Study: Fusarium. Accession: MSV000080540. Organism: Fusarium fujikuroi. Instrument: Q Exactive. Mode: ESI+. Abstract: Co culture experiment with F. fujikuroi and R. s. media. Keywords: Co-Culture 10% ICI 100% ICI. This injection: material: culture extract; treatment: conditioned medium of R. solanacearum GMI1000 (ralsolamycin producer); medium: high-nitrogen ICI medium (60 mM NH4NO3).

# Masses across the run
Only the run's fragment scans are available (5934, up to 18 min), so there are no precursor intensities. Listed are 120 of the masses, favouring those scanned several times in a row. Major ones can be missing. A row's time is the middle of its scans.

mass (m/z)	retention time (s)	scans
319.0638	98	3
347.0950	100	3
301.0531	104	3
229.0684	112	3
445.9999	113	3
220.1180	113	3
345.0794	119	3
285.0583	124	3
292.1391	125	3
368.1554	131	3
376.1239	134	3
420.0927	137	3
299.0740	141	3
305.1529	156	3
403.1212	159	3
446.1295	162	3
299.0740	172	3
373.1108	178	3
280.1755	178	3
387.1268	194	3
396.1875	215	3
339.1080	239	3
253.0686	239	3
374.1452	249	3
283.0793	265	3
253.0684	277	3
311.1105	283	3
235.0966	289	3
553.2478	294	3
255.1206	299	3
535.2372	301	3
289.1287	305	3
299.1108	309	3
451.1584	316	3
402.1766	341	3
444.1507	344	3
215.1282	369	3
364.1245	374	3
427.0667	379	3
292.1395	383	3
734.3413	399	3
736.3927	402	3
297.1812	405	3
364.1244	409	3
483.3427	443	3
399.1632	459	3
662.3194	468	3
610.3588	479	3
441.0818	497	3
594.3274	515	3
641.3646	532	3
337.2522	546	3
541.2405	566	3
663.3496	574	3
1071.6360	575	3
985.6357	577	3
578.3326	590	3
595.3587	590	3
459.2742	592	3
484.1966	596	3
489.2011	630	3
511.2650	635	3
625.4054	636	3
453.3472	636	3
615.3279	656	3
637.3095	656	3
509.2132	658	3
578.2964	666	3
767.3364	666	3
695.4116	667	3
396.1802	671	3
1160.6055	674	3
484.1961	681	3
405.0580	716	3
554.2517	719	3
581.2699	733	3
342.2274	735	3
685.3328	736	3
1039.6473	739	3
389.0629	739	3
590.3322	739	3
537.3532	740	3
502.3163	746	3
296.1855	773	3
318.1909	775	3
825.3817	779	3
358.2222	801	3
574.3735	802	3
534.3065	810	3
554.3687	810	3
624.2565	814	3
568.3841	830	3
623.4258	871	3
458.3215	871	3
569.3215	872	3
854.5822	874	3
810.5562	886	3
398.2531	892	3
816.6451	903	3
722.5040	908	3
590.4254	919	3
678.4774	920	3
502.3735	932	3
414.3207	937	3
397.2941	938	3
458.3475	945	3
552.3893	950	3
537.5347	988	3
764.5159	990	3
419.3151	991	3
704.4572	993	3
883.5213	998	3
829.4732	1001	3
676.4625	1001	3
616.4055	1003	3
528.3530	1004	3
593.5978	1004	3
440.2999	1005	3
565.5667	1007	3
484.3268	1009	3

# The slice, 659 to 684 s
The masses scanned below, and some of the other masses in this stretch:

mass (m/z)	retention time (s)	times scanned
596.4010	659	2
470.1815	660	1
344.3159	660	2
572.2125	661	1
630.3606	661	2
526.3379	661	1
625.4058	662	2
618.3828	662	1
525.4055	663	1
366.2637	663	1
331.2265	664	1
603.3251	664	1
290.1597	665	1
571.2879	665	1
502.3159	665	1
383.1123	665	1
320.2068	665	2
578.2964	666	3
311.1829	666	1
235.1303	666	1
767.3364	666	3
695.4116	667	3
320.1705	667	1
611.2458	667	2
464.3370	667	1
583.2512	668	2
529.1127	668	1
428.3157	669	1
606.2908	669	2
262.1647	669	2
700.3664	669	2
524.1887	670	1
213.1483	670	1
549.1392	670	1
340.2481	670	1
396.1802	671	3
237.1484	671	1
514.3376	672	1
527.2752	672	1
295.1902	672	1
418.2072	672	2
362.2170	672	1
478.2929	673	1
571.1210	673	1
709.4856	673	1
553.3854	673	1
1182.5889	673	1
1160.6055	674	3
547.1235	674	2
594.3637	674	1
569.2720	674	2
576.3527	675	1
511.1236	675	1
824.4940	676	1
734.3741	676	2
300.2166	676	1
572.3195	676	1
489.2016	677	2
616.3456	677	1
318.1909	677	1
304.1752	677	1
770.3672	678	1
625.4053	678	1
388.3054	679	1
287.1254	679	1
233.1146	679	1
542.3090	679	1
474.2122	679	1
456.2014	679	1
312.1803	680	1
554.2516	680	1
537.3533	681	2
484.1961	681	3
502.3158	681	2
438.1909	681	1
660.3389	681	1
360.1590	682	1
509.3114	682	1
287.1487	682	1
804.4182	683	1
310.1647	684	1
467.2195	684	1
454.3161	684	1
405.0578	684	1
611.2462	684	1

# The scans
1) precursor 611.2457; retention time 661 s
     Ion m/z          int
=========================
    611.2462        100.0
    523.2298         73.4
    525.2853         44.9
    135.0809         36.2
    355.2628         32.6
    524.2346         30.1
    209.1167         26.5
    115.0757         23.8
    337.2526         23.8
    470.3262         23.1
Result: Small ions: 135.0809 C9H11O+, 115.0757 C6H11O2+.

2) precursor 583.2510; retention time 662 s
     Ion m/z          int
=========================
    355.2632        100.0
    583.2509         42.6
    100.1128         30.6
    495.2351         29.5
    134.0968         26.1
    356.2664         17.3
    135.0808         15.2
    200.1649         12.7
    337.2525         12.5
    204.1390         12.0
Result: Small ions: 135.0808 C9H11O+, 134.0968 C9H12N+, 100.1128 C6H14N+.

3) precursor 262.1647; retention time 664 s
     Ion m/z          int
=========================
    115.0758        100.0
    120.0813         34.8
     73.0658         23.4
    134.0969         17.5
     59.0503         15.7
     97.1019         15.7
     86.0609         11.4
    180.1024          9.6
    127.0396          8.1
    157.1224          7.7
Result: Tentative composition C12H24NO5+.

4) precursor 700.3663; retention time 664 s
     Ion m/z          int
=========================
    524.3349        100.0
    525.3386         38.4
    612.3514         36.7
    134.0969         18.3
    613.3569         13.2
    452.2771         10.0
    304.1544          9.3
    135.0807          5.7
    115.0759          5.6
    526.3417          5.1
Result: Mass differences fit C6H8O6 to 524.3349. Likely formula C36H55NO11 ([M+Na]+, ion C36H55NNaO11+). This ion alone may not settle the call.

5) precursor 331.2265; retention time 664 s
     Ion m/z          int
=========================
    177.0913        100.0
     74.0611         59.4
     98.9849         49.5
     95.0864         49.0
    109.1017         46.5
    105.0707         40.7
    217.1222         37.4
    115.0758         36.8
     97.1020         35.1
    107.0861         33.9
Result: Peaks explained: 217.1222 C14H17O2+, 177.0913 C11H13O2+, 115.0758 C6H11O2+, 109.1017 C8H13+, 105.0707 C8H9+, 95.0864 C7H11+. Likely formula C21H30O3 ([M+H]+, ion C21H31O3+).

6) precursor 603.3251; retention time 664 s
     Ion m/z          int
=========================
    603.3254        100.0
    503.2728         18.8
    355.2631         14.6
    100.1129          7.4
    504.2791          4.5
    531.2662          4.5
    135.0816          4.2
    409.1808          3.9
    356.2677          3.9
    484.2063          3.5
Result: Small ions: 100.1129 C6H14N+.

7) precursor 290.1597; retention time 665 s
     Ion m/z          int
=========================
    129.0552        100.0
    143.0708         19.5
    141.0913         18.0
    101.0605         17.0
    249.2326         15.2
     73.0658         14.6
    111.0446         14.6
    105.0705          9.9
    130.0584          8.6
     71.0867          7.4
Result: Likely formula C13H20O6 ([M+NH4]+, ion C13H24NO6+).

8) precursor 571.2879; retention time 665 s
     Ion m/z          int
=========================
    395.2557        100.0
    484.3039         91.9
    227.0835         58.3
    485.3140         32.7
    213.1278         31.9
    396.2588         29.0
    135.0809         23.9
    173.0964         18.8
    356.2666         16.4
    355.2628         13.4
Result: Tentative composition C30H44NaO9+. This ion alone may not settle the call.

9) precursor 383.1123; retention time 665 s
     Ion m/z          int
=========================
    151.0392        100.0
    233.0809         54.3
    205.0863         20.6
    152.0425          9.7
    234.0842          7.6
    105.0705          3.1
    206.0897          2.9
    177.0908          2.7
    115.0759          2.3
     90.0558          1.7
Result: Peaks explained: 233.0809 C13H13O4+, 151.0392 C8H7O3+. Likely formula C21H18O7 ([M+H]+, ion C21H19O7+).
Possible structures (probability): mitorubrin, CC=CC1=CC2=CC(=O)C(C)(OC(=O)c3c(C)cc(O)cc3O)C(=O)C2=CO1 as [M+H]+ (0.32); Talaraculone F, Cc1cc(O)cc(O)c1C(=O)OC1C2=COC(C=CCO)=CC2=CC(=O)C1(C)O as [M+H-H2O]+ (0.06); Purpurquinone C, CC=CC1=CC2=CC(=O)C(C)(OC(=O)c3c(C)cc(O)cc3O)C(=O)C2(O)CO1 as [M+H-H2O]+ (0.05); not listed (0.57)

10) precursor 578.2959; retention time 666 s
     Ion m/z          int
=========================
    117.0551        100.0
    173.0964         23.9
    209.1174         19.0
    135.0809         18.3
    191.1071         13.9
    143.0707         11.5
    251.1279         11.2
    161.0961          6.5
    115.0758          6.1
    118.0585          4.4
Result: Ranked ion formulas (unconfirmed): C30H44NO10+ 0.69. If C30H44NO10+: assigned product ions: 251.1279 C14H19O4+, 209.1174 C12H17O3+, 191.1071 C12H15O2+, 173.0964 C12H13O+, 135.0809 C9H11O+, 117.0551 C5H9O3+.

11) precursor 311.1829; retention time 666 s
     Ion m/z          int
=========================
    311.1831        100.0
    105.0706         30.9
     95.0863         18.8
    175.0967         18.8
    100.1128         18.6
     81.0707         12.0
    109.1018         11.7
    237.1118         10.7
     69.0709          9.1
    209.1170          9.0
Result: Small ions: 109.1018 C8H13+, 105.0706 C8H9+, 100.1128 C6H14N+, 95.0863 C7H11+, 81.0707 C6H9+.

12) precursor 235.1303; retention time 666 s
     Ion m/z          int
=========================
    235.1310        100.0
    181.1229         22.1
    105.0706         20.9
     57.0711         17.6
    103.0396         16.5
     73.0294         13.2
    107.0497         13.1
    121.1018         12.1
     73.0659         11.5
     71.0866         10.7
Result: Small ions: 121.1018 C9H13+, 103.0396 C4H7O3+.

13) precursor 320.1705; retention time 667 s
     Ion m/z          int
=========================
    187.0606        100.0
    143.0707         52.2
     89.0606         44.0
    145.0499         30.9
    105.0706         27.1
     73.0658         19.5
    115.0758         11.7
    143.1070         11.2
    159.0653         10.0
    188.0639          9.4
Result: Tentative composition C14H26NO7+. This spectrum alone may not be enough to confirm it.

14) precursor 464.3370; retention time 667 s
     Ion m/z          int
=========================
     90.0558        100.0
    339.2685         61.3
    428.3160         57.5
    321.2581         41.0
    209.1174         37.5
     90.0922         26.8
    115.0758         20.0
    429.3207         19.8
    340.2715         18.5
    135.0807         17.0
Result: The precursor loses H4O2 (two waters) to 428.3160. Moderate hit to Ala-DCA, CC(NC(=O)CCC(C)C1CCC2C3CCC4CC(O)CCC4(C)C3CC(O)C12C)C(=O)O; C27H45NO5 as [M+H]+. The formula is firmer than the structure. The spectrum does not separate it from Ala-HDCA (CC(NC(=O)CCC(C)C1CCC2C3CC(O)C4CC(O)CCC4(C)C3CCC12C)C(=O)O).

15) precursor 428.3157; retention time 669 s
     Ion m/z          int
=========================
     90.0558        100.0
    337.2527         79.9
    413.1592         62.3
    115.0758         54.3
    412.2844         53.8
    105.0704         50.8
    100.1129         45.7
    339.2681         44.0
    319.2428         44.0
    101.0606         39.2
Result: Comes out with scan 14, and the two masses fit one molecule, C27H45NO5, as [M+H]+ there and [M+H-2H2O]+ here. Mass differences fit C3H9NO2 to 337.2527. [M+H-2H2O]+ of C27H45NO5; a weak lead is Ala-DCA, CC(NC(=O)CCC(C)C1CCC2C3CCC4CC(O)CCC4(C)C3CC(O)C12C)C(=O)O or something close to it. Class: Steroids and steroid derivatives.

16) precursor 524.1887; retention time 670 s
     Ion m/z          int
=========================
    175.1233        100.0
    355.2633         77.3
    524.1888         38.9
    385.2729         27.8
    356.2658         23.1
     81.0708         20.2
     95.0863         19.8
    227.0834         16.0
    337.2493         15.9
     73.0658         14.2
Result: Small ions: 95.0863 C7H11+, 81.0708 C6H9+.

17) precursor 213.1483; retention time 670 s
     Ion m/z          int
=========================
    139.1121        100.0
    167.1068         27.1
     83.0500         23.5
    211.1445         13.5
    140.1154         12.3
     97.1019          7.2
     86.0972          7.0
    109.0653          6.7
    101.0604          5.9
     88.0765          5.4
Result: Assigned ions: 167.1068 C10H15O2+, 139.1121 C9H15O+, 109.0653 C7H9O+, 101.0604 C5H9O2+, 97.1019 C7H13+, 83.0500 C5H7O+. Likely formula C12H20O3 ([M+H]+, ion C12H21O3+).

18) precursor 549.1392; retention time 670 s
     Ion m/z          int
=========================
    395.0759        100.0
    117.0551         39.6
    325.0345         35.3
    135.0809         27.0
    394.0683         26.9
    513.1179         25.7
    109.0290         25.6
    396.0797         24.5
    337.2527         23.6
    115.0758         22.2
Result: Small ions: 135.0809 C9H11O+, 117.0551 C5H9O3+, 115.0758 C6H11O2+, 109.0290 C6H5O2+.

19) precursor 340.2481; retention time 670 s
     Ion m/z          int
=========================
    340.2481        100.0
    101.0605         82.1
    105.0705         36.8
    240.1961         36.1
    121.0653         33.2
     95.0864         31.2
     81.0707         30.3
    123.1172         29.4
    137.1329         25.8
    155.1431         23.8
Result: Fragments: 240.1961 C14H26NO2+, 105.0705 C8H9+, 101.0605 C5H9O2+. Tentative composition C19H34NO4+.

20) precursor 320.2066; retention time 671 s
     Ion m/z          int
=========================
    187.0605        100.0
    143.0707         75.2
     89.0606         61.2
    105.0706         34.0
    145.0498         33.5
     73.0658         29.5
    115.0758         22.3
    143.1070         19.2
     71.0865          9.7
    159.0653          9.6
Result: Likely formula C15H26O6 ([M+NH4]+, ion C15H30NO6+).

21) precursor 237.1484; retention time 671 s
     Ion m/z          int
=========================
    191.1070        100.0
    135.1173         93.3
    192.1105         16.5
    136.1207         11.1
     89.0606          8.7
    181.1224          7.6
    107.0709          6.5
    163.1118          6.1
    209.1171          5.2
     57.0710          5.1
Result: Likely formula C14H20O3 ([M+H]+, ion C14H21O3+).

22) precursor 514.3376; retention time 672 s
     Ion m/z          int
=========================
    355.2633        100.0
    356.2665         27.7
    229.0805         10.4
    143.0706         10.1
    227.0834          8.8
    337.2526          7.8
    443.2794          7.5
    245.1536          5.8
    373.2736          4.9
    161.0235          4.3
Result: Likely formula C27H44O8 ([M+NH4]+, ion C27H48NO8+).
Possible structures for C27H44O8 [M+NH4]+ (probability): CC(CCC(=O)OC(=O)C(O)CO)C1CCC2C3C(O)CC4CC(O)CCC4(C)C3CC(O)C12C (0.09); CC(CCC(=O)O)C1CCC2C3C(O)CC4CC(OC(=O)OCCO)CCC4(C)C3CC(O)C12C (in silico) (0.04); not listed (0.87)

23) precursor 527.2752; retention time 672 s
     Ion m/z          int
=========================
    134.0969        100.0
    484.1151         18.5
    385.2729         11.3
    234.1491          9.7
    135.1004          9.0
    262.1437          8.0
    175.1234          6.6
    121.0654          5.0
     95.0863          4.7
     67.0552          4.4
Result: Small ions: 134.0969 C9H12N+, 121.0654 C8H9O+.

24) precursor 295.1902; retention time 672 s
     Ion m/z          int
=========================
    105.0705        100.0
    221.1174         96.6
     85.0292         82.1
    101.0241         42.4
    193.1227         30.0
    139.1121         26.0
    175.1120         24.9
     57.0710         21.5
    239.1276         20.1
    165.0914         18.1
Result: Fragments: 221.1174 C13H17O3+, 193.1227 C12H17O2+, 139.1121 C9H15O+, 105.0705 C8H9+, 101.0241 C4H5O3+, 85.0292 C4H5O2+. Likely formula C17H26O4 ([M+H]+, ion C17H27O4+).

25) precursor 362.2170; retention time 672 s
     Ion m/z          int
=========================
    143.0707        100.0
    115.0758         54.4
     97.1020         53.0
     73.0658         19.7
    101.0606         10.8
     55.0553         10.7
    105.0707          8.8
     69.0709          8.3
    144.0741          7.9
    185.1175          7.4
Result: Fragments: 115.0758 C6H11O2+, 97.1020 C7H13+. Likely formula C17H28O7 ([M+NH4]+, ion C17H32NO7+).

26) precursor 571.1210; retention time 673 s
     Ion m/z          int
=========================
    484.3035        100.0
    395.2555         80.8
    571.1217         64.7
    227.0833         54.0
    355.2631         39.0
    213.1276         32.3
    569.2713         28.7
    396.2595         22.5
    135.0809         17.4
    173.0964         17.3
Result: Small ions: 135.0809 C9H11O+.

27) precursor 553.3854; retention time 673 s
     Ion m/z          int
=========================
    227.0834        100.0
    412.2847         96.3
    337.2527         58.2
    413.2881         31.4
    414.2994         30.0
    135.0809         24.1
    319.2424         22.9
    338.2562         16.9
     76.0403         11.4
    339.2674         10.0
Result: Fragments: 135.0809 C9H11O+, 76.0403 C2H6NO2+. Likely formula C30H49NO7 ([M+NH4]+, ion C30H53N2O7+).

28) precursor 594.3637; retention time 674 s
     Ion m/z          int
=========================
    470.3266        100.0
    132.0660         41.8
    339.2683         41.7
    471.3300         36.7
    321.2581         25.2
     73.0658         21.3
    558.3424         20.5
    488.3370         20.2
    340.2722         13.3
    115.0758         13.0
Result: Assigned ions: 470.3266 C29H44NO4+, 132.0660 C5H10NO3+. Tentative composition C32H52NO9+. Class: Steroids and steroid derivatives.

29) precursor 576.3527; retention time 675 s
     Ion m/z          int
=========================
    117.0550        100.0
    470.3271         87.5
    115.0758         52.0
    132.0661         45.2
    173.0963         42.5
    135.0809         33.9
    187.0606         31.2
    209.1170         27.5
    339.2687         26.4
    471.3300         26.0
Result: Peaks explained: 470.3271 C29H44NO4+, 132.0661 C5H10NO3+, 117.0550 C5H9O3+, 115.0758 C6H11O2+. Tentative composition C32H50NO8+.

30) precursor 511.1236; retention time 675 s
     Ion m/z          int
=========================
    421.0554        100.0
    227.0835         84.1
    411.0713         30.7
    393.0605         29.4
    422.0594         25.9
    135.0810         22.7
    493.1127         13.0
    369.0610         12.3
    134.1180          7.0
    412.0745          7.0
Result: Peaks explained: 493.1127 C20H14FN10O5+, 369.0610 C13H6FN10O3+, 135.0810 C9H11O+. Formula C20H15FN10O6 ([M+H]+), rings plus double bonds: 18. No structure assigned.

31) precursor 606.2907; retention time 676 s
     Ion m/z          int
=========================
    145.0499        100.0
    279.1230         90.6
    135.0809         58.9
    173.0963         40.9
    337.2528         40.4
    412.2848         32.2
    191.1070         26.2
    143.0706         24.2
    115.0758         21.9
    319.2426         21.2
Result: Ranked ion formulas (unconfirmed): C31H44NO11+ 0.60. If C31H44NO11+: assigned product ions: 279.1230 C15H19O5+, 173.0963 C12H13O+, 145.0499 C6H9O4+, 135.0809 C9H11O+.

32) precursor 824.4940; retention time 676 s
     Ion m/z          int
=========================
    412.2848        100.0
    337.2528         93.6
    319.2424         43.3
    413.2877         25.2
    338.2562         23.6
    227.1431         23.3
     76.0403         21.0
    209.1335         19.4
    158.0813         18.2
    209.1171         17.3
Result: Unknown.

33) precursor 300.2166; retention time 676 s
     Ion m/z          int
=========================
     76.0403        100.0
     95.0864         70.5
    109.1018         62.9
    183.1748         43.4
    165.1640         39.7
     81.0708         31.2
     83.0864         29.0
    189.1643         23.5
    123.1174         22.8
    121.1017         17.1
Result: A weak lead: FA 14:1;O amide of glycine, C16H29NO4, [M+H]+.

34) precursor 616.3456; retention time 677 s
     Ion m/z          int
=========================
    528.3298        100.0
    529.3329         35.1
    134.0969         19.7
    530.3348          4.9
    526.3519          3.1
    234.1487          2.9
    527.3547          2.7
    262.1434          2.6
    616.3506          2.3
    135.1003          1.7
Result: Tentative composition C32H51NNaO9+. This ion alone may not settle the call.

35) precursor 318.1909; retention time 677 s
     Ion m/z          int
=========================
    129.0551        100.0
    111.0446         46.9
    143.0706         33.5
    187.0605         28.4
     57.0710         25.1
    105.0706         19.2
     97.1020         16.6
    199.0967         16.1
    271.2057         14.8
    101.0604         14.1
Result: Likely formula C15H24O6 ([M+NH4]+, ion C15H28NO6+).

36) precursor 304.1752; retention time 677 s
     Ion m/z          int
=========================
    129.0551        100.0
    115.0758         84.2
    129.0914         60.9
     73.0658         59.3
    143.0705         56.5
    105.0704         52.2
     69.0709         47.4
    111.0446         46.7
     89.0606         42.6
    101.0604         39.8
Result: Fragments: 129.0914 C7H13O2+, 129.0551 C6H9O3+, 115.0758 C6H11O2+, 105.0704 C8H9+, 73.0658 C4H9O+, 69.0709 C5H9+. Likely formula C14H22O6 ([M+NH4]+, ion C14H26NO6+).

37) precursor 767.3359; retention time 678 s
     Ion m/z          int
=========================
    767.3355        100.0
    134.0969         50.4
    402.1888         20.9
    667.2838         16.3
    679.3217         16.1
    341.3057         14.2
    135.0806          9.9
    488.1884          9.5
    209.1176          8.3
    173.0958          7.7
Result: Small ions: 135.0806 C9H11O+, 134.0969 C9H12N+.

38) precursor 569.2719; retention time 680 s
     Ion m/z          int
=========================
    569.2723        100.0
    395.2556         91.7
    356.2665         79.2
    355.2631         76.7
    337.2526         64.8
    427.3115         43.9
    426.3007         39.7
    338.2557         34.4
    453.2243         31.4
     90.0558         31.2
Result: Small ions: 90.0558 C3H8NO2+.

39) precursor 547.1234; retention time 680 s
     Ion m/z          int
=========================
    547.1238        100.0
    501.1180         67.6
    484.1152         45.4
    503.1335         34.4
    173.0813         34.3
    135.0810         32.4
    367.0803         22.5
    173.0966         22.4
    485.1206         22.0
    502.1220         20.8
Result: Small ions: 135.0810 C9H11O+.

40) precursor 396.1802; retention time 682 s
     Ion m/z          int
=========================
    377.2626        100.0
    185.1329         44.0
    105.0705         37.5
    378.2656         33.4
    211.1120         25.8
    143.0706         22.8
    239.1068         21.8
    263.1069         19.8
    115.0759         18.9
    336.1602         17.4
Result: Mass differences fit C2H4O2 to 336.1602. Fragments: 211.1120 C15H15O+, 185.1329 C14H17+, 105.0705 C8H9+. Tentative composition C23H26NO5+.

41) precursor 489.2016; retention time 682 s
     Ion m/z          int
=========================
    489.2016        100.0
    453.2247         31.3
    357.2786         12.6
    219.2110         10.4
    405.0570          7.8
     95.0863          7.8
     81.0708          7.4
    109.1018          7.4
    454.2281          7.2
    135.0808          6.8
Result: Small ions: 135.0808 C9H11O+, 109.1018 C8H13+, 95.0863 C7H11+, 81.0708 C6H9+.

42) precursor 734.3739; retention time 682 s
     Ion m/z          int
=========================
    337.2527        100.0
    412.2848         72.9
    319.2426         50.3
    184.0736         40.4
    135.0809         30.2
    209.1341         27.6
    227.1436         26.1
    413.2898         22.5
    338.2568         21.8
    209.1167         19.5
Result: Small ions: 135.0809 C9H11O+.

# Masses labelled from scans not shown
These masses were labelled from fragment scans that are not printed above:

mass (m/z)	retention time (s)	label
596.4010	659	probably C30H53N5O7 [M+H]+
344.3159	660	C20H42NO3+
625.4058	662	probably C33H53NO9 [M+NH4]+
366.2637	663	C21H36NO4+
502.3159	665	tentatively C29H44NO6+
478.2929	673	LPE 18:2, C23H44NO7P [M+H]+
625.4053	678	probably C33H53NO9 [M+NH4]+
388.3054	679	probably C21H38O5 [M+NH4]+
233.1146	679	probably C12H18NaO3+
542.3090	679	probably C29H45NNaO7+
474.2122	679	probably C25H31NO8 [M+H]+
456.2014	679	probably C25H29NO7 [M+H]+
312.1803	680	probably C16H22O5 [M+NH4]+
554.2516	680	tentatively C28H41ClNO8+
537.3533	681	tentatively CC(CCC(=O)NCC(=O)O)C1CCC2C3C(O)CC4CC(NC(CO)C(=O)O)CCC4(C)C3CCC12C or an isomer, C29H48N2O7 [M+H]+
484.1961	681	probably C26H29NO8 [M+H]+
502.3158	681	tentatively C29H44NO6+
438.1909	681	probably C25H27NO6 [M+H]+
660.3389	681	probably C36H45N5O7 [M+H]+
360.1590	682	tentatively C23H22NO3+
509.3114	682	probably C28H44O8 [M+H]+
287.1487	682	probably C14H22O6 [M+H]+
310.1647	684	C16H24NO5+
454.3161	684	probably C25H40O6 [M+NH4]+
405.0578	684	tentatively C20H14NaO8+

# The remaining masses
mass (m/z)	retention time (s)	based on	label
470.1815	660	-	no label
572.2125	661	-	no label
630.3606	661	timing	probably [M+Na]+ of the molecule that gives 625.4058 (C33H53NO9)
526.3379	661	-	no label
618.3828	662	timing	probably [M+Na]+ of the molecule that gives 596.4010 (C30H53N5O7)
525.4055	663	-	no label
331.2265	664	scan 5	probably C21H30O3 [M+H]+
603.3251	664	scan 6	no label
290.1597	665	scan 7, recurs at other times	probably C13H20O6 [M+NH4]+ (perhaps background, or a peak's tail)
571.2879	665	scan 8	tentatively C30H44NaO9+
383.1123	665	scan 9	probably C21H18O7 [M+H]+
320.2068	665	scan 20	probably C15H26O6 [M+NH4]+
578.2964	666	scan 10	no label
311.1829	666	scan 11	no label
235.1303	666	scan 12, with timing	probably [M+Na]+ of the molecule that gives 213.1483 (C12H20O3)
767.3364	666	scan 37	no label
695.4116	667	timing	probably [M+NH4]+ of the molecule that gives 700.3664 (C36H55NO11)
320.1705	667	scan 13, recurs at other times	tentatively C14H26NO7+ (perhaps background, or a peak's tail)
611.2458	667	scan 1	no label
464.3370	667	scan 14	tentatively Ala-DCA or an isomer, C27H45NO5 [M+H]+
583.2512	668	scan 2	no label
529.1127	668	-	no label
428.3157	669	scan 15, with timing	probably [M+H-2H2O]+ of the molecule that gives 464.3370 (tentatively Ala-DCA or an isomer)
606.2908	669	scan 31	no label
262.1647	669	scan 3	tentatively C12H24NO5+
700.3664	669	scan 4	probably C36H55NO11 [M+Na]+
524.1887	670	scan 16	no label
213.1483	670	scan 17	probably C12H20O3 [M+H]+
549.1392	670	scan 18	no label
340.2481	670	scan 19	tentatively C19H34NO4+
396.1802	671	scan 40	tentatively C23H26NO5+
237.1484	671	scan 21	probably C14H20O3 [M+H]+
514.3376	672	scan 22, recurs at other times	probably C27H44O8 [M+NH4]+ (perhaps background, or a peak's tail)
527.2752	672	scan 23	no label
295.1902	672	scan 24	probably C17H26O4 [M+H]+
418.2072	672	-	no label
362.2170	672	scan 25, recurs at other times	probably C17H28O7 [M+NH4]+ (perhaps background, or a peak's tail)
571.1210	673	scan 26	no label
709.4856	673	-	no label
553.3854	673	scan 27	probably C30H49NO7 [M+NH4]+
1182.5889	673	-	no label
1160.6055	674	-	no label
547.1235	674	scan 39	no label
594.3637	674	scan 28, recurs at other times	tentatively C32H52NO9+ (perhaps background, or a peak's tail)
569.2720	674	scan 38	no label
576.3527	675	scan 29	tentatively C32H50NO8+
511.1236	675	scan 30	probably C20H15FN10O6 [M+H]+
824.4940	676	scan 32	no label
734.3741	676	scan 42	no label
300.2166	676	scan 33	tentatively FA 14:1;O amide of glycine, C16H29NO4 [M+H]+
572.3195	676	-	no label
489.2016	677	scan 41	no label
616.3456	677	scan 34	tentatively C32H51NNaO9+
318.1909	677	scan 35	probably C15H24O6 [M+NH4]+
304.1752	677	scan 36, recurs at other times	probably C14H22O6 [M+NH4]+ (perhaps background, or a peak's tail)
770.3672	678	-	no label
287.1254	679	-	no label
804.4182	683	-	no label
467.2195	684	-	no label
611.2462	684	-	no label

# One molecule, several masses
- At 659 s, 2 masses probably come from one molecule, C30H53N5O7: 596.4010 [M+H]+ and 618.3828 [M+Na]+.
- At 662 s, 2 masses probably come from one molecule, C33H53NO9: 625.4058 [M+NH4]+ and 630.3606 [M+Na]+.
- At 667 s, 2 masses probably come from one molecule, tentatively Ala-DCA or an isomer (C27H45NO5): 464.3370 [M+H]+ and 428.3157 [M+H-2H2O]+.
- At 669 s, 2 masses probably come from one molecule, C36H55NO11: 700.3664 [M+Na]+ and 695.4116 [M+NH4]+.
- At 670 s, 2 masses probably come from one molecule, C12H20O3: 213.1483 [M+H]+ and 235.1303 [M+Na]+.